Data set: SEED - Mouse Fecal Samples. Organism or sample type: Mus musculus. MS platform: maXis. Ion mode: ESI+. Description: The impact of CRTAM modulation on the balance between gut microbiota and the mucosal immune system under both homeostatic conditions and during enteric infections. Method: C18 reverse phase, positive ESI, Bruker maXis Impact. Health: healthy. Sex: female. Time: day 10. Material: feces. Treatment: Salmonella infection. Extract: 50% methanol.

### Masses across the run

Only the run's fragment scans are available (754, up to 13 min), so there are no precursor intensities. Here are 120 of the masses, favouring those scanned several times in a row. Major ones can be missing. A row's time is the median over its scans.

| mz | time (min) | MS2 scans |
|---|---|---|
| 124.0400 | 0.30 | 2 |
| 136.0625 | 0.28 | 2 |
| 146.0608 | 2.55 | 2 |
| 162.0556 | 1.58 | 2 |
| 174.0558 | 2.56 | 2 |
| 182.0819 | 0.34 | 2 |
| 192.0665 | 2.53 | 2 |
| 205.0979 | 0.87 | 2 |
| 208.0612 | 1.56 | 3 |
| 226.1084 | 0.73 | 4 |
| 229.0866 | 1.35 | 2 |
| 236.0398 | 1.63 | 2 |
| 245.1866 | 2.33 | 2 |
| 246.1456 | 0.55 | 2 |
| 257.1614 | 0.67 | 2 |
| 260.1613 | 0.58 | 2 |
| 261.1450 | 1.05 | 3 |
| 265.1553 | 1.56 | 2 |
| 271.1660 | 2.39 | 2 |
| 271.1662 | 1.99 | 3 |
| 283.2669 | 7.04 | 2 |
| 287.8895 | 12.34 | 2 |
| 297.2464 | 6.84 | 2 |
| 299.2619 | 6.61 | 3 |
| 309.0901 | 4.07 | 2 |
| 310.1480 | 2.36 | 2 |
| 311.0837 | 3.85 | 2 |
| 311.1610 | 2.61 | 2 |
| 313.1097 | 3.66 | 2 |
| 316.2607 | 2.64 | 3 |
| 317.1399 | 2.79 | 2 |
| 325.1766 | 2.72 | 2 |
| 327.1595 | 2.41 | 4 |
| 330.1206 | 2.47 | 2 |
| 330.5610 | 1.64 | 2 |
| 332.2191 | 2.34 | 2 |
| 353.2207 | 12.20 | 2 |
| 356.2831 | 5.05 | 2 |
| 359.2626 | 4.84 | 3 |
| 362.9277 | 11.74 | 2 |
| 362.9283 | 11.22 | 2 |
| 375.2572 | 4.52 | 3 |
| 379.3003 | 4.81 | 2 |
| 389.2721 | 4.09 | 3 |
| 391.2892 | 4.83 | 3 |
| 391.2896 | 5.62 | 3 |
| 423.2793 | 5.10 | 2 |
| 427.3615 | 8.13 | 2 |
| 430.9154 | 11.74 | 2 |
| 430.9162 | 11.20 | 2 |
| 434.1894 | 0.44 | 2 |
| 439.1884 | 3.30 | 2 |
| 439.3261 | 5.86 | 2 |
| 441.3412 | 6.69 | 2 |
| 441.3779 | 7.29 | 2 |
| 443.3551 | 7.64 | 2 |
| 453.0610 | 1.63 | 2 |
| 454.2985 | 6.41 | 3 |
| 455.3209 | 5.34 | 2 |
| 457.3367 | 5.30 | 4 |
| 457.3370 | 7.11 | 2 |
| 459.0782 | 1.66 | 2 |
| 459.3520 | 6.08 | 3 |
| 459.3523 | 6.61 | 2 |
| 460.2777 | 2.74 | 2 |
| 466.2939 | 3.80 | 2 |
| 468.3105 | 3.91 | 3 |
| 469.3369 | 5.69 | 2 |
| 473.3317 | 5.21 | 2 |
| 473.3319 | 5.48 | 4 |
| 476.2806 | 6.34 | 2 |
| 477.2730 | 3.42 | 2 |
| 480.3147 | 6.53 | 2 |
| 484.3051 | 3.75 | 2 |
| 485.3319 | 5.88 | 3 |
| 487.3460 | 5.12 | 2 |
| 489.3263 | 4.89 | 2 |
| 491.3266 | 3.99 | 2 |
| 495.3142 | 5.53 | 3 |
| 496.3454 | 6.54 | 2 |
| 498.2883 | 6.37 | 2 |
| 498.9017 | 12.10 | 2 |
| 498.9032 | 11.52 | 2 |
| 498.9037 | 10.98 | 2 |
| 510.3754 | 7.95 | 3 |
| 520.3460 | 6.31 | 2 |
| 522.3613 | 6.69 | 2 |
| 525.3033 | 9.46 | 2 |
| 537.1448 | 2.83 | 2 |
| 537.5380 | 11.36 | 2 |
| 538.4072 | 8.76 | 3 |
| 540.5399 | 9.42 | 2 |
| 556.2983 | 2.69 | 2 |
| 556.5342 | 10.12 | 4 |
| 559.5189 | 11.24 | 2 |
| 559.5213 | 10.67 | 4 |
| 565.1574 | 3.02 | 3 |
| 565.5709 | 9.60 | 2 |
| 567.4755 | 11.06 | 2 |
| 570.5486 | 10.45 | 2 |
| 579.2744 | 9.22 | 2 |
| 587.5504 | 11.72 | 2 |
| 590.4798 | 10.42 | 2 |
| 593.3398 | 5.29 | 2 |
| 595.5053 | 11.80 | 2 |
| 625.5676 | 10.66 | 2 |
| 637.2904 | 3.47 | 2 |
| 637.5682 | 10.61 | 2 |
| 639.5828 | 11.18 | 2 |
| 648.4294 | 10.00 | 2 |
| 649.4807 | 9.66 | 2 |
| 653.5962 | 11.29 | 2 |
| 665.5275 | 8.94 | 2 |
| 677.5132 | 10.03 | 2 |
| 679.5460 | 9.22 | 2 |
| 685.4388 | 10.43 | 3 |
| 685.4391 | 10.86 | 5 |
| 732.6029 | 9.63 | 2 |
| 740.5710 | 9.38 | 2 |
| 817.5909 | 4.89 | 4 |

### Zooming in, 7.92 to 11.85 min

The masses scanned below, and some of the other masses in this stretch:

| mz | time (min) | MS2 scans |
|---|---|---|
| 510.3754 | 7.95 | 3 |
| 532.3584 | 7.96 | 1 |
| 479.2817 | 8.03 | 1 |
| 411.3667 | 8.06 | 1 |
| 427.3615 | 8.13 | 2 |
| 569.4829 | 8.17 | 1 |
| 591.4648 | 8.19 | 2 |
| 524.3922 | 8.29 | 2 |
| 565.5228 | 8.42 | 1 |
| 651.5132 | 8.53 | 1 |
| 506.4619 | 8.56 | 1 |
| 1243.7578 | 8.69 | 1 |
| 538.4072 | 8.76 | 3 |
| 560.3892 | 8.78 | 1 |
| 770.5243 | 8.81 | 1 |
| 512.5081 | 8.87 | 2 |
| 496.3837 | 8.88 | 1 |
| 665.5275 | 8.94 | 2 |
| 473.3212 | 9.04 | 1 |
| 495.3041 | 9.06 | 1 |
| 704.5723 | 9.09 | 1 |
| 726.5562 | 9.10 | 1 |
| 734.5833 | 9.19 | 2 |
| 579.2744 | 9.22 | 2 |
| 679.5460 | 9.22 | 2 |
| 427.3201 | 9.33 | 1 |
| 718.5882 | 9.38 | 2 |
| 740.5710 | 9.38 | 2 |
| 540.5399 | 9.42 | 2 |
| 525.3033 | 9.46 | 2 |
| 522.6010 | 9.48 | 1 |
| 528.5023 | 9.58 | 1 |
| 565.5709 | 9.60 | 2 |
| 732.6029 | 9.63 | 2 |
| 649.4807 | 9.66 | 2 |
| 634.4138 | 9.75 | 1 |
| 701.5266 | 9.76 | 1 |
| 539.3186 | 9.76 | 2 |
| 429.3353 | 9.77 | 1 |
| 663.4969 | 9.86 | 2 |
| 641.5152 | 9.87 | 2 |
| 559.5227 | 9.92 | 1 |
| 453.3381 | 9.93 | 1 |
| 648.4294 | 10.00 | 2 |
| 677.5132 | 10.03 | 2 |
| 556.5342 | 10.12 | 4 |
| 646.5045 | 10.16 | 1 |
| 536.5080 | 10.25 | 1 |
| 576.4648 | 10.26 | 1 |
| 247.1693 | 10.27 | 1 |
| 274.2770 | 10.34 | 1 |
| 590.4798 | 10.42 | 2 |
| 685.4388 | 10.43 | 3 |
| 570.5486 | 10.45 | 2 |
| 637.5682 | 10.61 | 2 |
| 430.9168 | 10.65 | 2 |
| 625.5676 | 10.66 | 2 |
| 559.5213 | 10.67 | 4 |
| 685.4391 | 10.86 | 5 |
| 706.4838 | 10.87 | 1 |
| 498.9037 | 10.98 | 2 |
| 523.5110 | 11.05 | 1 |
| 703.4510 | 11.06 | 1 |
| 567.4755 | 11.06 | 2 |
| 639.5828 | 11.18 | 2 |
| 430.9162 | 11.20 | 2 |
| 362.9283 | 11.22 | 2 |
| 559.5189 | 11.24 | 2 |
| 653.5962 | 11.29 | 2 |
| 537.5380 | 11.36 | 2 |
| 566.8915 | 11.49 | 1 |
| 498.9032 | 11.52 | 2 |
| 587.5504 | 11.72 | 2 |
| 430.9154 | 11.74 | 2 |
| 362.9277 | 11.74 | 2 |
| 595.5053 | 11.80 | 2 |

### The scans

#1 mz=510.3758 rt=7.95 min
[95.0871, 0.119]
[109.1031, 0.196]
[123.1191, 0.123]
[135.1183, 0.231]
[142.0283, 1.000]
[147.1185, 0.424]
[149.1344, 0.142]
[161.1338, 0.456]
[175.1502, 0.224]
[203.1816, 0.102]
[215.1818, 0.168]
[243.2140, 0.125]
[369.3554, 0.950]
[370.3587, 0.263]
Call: C29H52NO4P, [M+H]+, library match (level 2). SMILES C1(C(C)CCCC(C)C)CCC2C3CC=C4CC(OP(=O)(O)OCCN)CCC4(C)C3CCC12C.
Peak assignments:
  95.0871 C7H11+
  109.1031 C8H13+
  135.1183 C10H15+
  142.0283 C2H9NO4P+
  147.1185 C11H15+
  149.1344 C11H17+
  161.1338 C12H17+
  175.1502 C13H19+
  203.1816 C15H23+
  215.1818 C16H23+
  243.2140 C18H27+
  369.3554 C27H45+ (piece *C1CCC2(C)C(=CCC3C2CCC2(C)C(C(C)CCCC(C)C)CCC32)C1)

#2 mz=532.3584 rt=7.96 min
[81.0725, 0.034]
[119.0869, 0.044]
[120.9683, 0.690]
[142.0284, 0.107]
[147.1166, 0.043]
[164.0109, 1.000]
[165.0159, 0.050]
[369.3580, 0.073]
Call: Appears at about the same time as scan 1, and together they fit one molecule, C29H52NO4P, as [M+H]+ there and [M+Na]+ here. [M+Na]+ of C29H52NO4P; a weak lead is CC(C)CCCC(C)C1CCC2C3CC=C4CC(OP(=O)(O)OCCN)CCC4(C)C3CCC12C or something close to it. (p = 0.65). Likely class: Steroids and steroid derivatives.
Peak assignments:
  119.0869 C9H11+
  120.9683 C2H2O4P+
Chance of each structure for C29H52NO4P [M+Na]+:
  CC(C)CCCC(C)C1CCC2C3CC=C4CC(OP(=O)(O)OCCN)CCC4(C)C3CCC12C 25%
  none of these 75%

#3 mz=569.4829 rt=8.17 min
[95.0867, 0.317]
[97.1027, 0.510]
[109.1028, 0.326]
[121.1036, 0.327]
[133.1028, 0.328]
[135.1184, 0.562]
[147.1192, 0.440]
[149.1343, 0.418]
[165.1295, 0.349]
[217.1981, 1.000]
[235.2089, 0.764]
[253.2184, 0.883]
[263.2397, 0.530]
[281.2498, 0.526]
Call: By mass alone: 165.1295 C11H17O+, 149.1343 C11H17+, 135.1184 C10H15+, 133.1028 C10H13+, 109.1028 C8H13+, 97.1027 C7H13+, 95.0867 C7H11+. Formula: undetermined. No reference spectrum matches.

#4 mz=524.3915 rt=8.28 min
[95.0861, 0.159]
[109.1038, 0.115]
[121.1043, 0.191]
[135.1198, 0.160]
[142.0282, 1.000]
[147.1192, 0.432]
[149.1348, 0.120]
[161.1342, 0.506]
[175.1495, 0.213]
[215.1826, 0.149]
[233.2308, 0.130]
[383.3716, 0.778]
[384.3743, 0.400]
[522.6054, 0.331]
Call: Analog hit: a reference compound | CC(C)CCCC(C)C1CCC2C3CC=C4CC(OP(=O)(O)OCCN)CCC4(C)C3CCC12C | [M+H]+ | delta +14.0157 | +CH2. So [M+H]+ of C30H54NO4P. Reads as one more CH2 (methylated form or homolog). The scaffold is a hypothesis.
Peak assignments:
  95.0861 C7H11+
  142.0282 C2H9NO4P+
  161.1342 C12H17+
  175.1495 C13H19+
  383.3716 C28H47+

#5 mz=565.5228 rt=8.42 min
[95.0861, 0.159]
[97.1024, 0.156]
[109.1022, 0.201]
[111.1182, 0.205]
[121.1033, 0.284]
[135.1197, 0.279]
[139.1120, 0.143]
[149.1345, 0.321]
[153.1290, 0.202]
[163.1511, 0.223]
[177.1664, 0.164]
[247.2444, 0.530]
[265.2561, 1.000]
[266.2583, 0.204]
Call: Ion formula C36H69O4+; adduct and structure open. (p = 1.00).
Peak assignments:
  95.0861 C7H11+
  97.1024 C7H13+
  109.1022 C8H13+
  111.1182 C8H15+
  139.1120 C9H15O+
  149.1345 C11H17+
  153.1290 C10H17O+
  177.1664 C13H21+
  247.2444 C18H31+
  265.2561 C18H33O+

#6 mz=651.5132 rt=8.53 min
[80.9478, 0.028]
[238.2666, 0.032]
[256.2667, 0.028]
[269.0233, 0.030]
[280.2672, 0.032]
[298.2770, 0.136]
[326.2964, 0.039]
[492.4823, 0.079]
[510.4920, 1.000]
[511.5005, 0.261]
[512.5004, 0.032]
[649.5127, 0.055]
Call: A weak lead: PE-Cer 32:0;O3, C34H71N2O7P, [M+H]+. (p = 0.50).
Peak assignments:
  298.2770 C18H36NO2+
  492.4823 C32H62NO2+
  510.4920 C32H64NO3+

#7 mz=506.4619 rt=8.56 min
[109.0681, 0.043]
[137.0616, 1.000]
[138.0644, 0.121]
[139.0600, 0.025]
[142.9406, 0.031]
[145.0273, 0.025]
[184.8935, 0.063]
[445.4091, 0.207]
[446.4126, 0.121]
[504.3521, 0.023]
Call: Tentative formulas, best first: C32H60NO3+ 0.22. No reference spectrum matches.

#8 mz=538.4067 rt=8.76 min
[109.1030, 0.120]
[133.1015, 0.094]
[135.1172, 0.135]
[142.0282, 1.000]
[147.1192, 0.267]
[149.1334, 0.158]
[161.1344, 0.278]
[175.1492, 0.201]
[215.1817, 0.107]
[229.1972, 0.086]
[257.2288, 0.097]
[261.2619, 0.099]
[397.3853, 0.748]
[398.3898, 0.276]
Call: [M+H]+ of C31H56NO4P; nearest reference CCC(CCC(C)C1CCC2C3CC=C4CC(OP(=O)(O)OCCN)CCC4(C)C3CCC12C)C(C)C, or a close isomer.
Peak assignments:
  109.1030 C8H13+
  133.1015 C10H13+
  135.1172 C10H15+
  142.0282 C2H9NO4P+
  149.1334 C11H17+
  161.1344 C12H17+
  175.1492 C13H19+
  215.1817 C16H23+
  229.1972 C17H25+
  257.2288 C19H29+
  397.3853 C29H49+

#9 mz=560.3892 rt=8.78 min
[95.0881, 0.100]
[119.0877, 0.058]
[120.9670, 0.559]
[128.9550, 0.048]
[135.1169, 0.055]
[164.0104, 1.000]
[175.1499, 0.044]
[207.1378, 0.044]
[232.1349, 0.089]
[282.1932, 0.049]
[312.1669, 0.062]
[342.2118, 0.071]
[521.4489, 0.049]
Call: Comes out with scan 8, and together they fit one molecule, C31H56NO4P, as [M+H]+ there and [M+Na]+ here. [M+Na]+ of C31H56NO4P, probably CCC(CCC(C)C1CCC2C3CC=C4CC(OP(=O)(O)OCCN)CCC4(C)C3CCC12C)C(C)C. This ion alone may not settle the call. (p = 0.71).
Peak assignments:
  135.1169 C10H15+
  164.0104 C2H8NNaO4P+
  175.1499 C13H19+

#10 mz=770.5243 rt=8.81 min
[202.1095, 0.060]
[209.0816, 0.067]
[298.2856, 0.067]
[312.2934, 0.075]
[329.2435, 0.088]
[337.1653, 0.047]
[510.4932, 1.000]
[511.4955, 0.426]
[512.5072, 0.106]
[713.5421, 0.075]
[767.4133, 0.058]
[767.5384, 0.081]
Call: Likely formula C38H76NO12P ([M+H]+, ion C38H77NO12P+). (p = 0.96). Likely class: Sphingolipids.
Peak assignments:
  202.1095 C9H16NO4+
  209.0816 C11H13O4+
  312.2934 C19H38NO2+
  337.1653 C18H25O6+
  510.4932 C32H64NO3+
  512.5072 C32H66NO3+

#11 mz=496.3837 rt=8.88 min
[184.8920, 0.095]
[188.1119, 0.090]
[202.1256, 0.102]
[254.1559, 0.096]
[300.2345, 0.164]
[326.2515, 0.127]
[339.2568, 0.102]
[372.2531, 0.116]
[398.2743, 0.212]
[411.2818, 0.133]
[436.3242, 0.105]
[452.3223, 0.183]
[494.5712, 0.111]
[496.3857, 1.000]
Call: Tentative formulas, best first: C32H50NO3+ 0.21. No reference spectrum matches.

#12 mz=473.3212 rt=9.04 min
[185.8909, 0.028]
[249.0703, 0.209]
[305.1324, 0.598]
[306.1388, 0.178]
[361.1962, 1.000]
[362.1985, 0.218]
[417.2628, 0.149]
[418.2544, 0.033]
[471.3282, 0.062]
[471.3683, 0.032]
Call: Likely formula C29H45O3P ([M+H]+, ion C29H46O3P+). (p = 0.94). Likely class: Benzene and substituted derivatives.
Peak assignments:
  305.1324 C17H22O3P+
  306.1388 C17H23O3P+•
  361.1962 C21H30O3P+
Chance of each structure for C29H45O3P [M+H]+:
  CC(C)(C)c1ccc(OP(C)(=O)Oc2ccc(C(C)(C)C)cc2C(C)(C)C)c(C(C)(C)C)c1 25%
  bis(2,4-ditert-butylphenyl) methyl phosphite, COP(Oc1ccc(C(C)(C)C)cc1C(C)(C)C)Oc1ccc(C(C)(C)C)cc1C(C)(C)C 14%
  Cc1cc(C(C)(C)C)c(OP(O)Oc2ccc(C(C)(C)C)cc2C(C)(C)C)c(C(C)(C)C)c1 11%
  none of these 50%

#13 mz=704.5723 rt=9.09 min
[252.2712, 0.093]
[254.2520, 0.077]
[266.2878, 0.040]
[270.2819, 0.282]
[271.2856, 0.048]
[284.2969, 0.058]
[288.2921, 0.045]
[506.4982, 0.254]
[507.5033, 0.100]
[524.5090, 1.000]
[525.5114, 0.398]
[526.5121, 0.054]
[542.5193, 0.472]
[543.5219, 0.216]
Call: Likely formula C39H77NO9 ([M+H]+, ion C39H78NO9+). (p = 0.99). Likely class: Sphingolipids.
Peak assignments:
  252.2712 C17H34N+
  266.2878 C18H36N+
  270.2819 C17H36NO+
  284.2969 C18H38NO+
  288.2921 C17H38NO2+
  506.4982 C33H64NO2+
  524.5090 C33H66NO3+
  542.5193 C33H68NO4+

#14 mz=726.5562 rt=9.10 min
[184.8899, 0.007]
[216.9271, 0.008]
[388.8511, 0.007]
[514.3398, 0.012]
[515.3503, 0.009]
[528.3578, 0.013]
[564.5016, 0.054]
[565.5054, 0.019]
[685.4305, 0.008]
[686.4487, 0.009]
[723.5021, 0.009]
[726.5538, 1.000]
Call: Comes out with scan 13, and together they fit one molecule, C39H77NO9, as [M+H]+ there and [M+Na]+ here. [M+Na]+ of HexCer 33:0;O3, C39H77NO9. This ion alone may not settle the call. (p = 0.91).
Peak assignments:
  514.3398 C25H49NNaO8+
  528.3578 C26H51NNaO8+
  726.5538 C39H77NNaO9+ (precursor)

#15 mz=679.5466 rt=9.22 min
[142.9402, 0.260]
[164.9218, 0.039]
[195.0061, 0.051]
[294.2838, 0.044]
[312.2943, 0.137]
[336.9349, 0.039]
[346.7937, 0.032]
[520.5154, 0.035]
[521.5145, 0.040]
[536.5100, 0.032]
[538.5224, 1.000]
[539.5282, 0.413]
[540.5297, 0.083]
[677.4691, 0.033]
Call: Likely formula C36H75N2O7P ([M+H]+, ion C36H76N2O7P+). (p = 0.95). Likely class: Organic phosphoric acids and derivatives.
Peak assignments:
  538.5224 C34H68NO3+

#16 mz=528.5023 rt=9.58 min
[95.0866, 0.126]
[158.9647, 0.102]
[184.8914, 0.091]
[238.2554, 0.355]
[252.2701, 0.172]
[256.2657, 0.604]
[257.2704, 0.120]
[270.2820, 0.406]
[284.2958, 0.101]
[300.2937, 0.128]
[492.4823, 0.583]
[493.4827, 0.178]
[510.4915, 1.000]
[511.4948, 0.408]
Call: Likely formula C32H65NO4 ([M+H]+, ion C32H66NO4+). (p = 0.97). Likely class: Sphingolipids.
Peak assignments:
  95.0866 C7H11+
  238.2554 C16H32N+
  252.2701 C17H34N+
  256.2657 C16H34NO+
  270.2820 C17H36NO+
  284.2958 C18H38NO+
  300.2937 C18H38NO2+
  492.4823 C32H62NO2+ (loss of 2 H2O)
  510.4915 C32H64NO3+ (loss of H2O)

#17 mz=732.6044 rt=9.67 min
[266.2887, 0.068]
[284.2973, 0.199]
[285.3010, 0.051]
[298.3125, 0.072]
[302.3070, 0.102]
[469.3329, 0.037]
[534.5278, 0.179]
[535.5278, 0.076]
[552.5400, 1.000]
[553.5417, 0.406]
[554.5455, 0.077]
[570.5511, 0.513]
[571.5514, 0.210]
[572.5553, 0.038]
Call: Likely formula C41H81NO9 ([M+H]+, ion C41H82NO9+). (p = 0.98). Likely class: Sphingolipids.
Peak assignments:
  284.2973 C18H38NO+
  298.3125 C19H40NO+
  302.3070 C18H40NO2+
  534.5278 C35H68NO2+
  535.5278 C39H67+
  552.5400 C35H70NO3+
  570.5511 C35H72NO4+
  571.5514 C39H71O2+

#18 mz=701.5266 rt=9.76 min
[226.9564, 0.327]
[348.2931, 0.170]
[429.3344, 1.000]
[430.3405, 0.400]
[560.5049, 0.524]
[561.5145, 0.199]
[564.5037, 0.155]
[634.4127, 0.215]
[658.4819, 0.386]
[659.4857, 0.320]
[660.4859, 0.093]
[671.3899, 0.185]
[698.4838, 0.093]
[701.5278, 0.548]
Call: Best ion formula, uncertain: C36H75N2NaO7P+. A better scan would help confirm this.

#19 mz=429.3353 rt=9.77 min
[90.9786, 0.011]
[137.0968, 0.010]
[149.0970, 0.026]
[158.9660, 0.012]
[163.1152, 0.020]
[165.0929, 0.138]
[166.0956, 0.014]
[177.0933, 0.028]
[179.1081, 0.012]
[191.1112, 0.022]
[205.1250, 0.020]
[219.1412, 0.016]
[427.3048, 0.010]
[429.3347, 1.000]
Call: Tentative formulas, best first: C23H45N2O5+ 0.13. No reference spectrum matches.

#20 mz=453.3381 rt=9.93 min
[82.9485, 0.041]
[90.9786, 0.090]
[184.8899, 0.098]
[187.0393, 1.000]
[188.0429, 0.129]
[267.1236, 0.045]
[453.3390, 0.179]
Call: Best ion formula, uncertain: C28H46NaO3+.

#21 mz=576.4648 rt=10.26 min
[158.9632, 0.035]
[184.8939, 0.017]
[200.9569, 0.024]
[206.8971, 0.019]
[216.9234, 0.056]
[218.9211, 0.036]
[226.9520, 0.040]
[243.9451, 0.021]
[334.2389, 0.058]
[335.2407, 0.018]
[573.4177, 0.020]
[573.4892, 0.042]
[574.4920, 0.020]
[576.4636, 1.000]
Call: Best ion formula, uncertain: C35H62NO5+.

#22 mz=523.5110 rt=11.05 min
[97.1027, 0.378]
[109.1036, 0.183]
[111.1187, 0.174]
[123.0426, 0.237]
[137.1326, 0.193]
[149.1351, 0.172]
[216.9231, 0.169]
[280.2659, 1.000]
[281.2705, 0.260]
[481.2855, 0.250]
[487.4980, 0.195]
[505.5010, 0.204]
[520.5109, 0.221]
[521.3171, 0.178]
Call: Mass differences fit H2O to 505.5010. By mass alone: 111.1187 C8H15+, 97.1027 C7H13+. Formula: undetermined. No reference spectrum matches.

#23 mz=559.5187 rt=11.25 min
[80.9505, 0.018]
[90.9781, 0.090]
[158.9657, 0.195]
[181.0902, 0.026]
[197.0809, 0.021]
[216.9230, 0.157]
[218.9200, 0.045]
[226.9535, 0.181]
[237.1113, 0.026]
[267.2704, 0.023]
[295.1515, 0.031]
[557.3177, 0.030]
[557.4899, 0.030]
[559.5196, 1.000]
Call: Likely inorganic or metal-containing ion. (p = 0.80)

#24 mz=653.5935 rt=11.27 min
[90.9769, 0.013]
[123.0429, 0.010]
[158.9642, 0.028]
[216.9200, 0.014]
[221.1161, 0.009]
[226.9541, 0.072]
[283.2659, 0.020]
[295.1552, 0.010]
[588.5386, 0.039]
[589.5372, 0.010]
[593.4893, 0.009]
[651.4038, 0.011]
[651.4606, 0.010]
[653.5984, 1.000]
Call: Likely inorganic or metal-containing ion. A better scan would help confirm this. (p = 0.78)

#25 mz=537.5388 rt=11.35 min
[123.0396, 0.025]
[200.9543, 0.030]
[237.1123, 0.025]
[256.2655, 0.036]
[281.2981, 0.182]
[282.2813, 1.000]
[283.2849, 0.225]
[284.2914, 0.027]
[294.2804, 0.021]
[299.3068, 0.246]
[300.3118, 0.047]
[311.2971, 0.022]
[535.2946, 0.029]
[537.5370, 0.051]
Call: [M+H]+ of C34H68N2O2; a weak lead is N-[2-(hexadecanoylamino)ethyl]hexadecanamide, CCCCCCCCCCCCCCCC(=O)NCCNC(=O)CCCCCCCCCCCCCCC or something close to it. (p = 0.67). Likely class: Fatty Acyls.
Peak assignments:
  281.2981 C18H37N2+
  282.2813 C18H36NO+
  299.3068 C18H39N2O+
  537.5370 C34H69N2O2+ (precursor)

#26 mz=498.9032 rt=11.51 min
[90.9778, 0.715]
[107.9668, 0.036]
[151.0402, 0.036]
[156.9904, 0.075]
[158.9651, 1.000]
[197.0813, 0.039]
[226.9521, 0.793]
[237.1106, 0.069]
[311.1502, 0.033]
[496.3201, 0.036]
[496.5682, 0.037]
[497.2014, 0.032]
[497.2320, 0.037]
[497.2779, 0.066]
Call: Likely salt cluster ion. (p = 0.96)

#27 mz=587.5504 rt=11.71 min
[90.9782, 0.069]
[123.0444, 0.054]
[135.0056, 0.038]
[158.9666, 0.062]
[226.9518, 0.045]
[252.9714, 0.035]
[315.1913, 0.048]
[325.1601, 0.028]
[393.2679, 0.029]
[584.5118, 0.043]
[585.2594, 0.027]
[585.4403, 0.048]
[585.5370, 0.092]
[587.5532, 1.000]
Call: Likely inorganic or metal-containing ion. A better scan would help confirm this. (p = 0.78)

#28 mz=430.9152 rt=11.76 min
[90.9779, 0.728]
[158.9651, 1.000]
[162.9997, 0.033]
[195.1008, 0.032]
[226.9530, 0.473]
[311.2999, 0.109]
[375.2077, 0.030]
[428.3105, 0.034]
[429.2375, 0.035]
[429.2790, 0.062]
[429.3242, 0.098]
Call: Likely salt cluster ion. (p = 0.84)

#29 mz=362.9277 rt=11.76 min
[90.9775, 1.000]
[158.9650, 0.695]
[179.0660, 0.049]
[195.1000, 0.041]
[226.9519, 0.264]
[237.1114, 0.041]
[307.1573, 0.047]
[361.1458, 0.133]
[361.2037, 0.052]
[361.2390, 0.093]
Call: Likely salt cluster ion. (p = 0.80)

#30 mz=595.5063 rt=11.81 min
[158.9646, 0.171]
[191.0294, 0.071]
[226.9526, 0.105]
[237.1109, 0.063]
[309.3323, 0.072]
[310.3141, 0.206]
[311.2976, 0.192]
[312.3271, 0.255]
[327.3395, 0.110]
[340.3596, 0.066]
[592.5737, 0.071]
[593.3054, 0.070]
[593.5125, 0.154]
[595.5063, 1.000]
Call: Tentative formulas, best first: C35H67N2O5+ 0.09. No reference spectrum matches.

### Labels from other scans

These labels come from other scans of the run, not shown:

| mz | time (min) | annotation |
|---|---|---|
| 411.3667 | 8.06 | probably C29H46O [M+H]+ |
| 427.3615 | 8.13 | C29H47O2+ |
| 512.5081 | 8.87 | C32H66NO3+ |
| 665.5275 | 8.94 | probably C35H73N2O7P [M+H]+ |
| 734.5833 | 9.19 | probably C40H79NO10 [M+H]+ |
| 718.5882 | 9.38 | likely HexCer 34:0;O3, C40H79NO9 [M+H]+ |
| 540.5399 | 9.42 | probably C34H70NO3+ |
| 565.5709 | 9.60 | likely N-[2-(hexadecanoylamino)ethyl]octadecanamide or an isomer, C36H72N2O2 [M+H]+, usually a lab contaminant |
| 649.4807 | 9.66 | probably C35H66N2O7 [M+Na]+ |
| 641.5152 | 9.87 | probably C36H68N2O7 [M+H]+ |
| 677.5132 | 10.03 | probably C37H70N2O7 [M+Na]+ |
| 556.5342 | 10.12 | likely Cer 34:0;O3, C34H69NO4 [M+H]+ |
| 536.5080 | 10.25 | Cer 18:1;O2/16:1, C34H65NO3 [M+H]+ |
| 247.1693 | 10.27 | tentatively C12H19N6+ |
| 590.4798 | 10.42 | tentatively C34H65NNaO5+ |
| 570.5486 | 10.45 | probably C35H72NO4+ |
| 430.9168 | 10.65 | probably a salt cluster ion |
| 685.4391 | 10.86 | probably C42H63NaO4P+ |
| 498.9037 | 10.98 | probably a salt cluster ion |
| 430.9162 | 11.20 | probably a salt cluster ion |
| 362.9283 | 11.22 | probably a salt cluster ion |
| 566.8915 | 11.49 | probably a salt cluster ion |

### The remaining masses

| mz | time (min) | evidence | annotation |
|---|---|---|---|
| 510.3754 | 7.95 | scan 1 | putatively CC(C)CCCC(C)C1CCC2C3CC=C4CC(OP(=O)(O)OCCN)CCC4(C)C3CCC12C, C29H52NO4P [M+H]+ |
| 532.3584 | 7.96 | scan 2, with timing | probably [M+Na]+ of the molecule that gives 510.3754 (C29H52NO4P) |
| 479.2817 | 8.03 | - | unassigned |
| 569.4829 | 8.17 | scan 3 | unassigned |
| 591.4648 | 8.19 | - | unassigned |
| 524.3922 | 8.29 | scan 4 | probably C30H54NO4P [M+H]+ |
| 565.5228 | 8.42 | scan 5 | C36H69O4+ |
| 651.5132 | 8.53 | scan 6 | tentatively PE-Cer 32:0;O3, C34H71N2O7P [M+H]+ |
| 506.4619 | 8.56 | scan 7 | unassigned |
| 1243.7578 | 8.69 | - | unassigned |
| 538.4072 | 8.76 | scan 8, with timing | probably [M+H]+ of the molecule that gives 560.3892 (C31H56NO4P) |
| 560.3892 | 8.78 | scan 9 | likely CCC(CCC(C)C1CCC2C3CC=C4CC(OP(=O)(O)OCCN)CCC4(C)C3CCC12C)C(C)C, C31H56NO4P [M+Na]+ |
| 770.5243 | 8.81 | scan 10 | probably C38H76NO12P [M+H]+ |
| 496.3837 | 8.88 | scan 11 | unassigned |
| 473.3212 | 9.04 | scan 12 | probably C29H45O3P [M+H]+ |
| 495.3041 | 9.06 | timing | probably [M+Na]+ of the molecule that gives 473.3212 (C29H45O3P) |
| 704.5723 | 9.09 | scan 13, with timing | probably [M+H]+ of the molecule that gives 726.5562 (likely HexCer 33:0;O3) |
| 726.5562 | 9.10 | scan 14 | likely HexCer 33:0;O3, C39H77NO9 [M+Na]+ |
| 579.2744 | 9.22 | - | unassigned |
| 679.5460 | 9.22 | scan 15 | probably C36H75N2O7P [M+H]+ |
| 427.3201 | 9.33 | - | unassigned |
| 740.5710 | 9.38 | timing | probably [M+Na]+ of the molecule that gives 718.5882 (likely HexCer 34:0;O3) |
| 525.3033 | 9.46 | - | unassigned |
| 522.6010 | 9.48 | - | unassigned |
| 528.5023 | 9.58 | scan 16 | probably C32H65NO4 [M+H]+ |
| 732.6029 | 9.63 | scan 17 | probably C41H81NO9 [M+H]+ |
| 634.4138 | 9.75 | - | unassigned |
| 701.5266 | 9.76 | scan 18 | tentatively C36H75N2NaO7P+ |
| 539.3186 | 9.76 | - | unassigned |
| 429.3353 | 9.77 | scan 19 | unassigned |
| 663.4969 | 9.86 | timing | probably [M+Na]+ of the molecule that gives 641.5152 (C36H68N2O7) |
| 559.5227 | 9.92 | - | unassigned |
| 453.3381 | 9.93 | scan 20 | tentatively C28H46NaO3+ |
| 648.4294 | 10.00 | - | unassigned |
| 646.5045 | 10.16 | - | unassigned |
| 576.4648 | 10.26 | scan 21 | tentatively C35H62NO5+ |
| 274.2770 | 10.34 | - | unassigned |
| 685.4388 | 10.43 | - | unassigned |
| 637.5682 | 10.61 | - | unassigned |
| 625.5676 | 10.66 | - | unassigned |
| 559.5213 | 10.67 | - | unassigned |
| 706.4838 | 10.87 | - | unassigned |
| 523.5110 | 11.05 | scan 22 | unassigned |
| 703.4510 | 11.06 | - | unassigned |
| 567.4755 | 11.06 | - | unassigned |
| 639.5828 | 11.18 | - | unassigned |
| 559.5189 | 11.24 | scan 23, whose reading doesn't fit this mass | unassigned |
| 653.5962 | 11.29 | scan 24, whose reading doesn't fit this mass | unassigned |
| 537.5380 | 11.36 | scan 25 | tentatively N-[2-(hexadecanoylamino)ethyl]hexadecanamide or an isomer, C34H68N2O2 [M+H]+, usually a lab contaminant |
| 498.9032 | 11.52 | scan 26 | probably a salt cluster ion |
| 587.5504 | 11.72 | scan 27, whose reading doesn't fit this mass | unassigned |
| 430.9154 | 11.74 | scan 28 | probably a salt cluster ion |
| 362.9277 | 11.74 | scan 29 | probably a salt cluster ion |
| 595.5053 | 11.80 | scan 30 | unassigned |

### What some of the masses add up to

- At 7.95 min, 2 masses probably come from one molecule, putatively CC(C)CCCC(C)C1CCC2C3CC=C4CC(OP(=O)(O)OCCN)CCC4(C)C3CCC12C (C29H52NO4P): 510.3754 [M+H]+ and 532.3584 [M+Na]+.
- At 8.78 min, 2 masses probably come from one molecule, likely CCC(CCC(C)C1CCC2C3CC=C4CC(OP(=O)(O)OCCN)CCC4(C)C3CCC12C)C(C)C (C31H56NO4P): 560.3892 [M+Na]+ and 538.4072 [M+H]+.
- At 9.04 min, 2 masses probably come from one molecule, C29H45O3P: 473.3212 [M+H]+ and 495.3041 [M+Na]+.
- At 9.10 min, 2 masses probably come from one molecule, likely HexCer 33:0;O3 (C39H77NO9): 726.5562 [M+Na]+ and 704.5723 [M+H]+.
- At 9.38 min, 2 masses probably come from one molecule, likely HexCer 34:0;O3 (C40H79NO9): 718.5882 [M+H]+ and 740.5710 [M+Na]+.
- At 9.87 min, 2 masses probably come from one molecule, C36H68N2O7: 641.5152 [M+H]+ and 663.4969 [M+Na]+.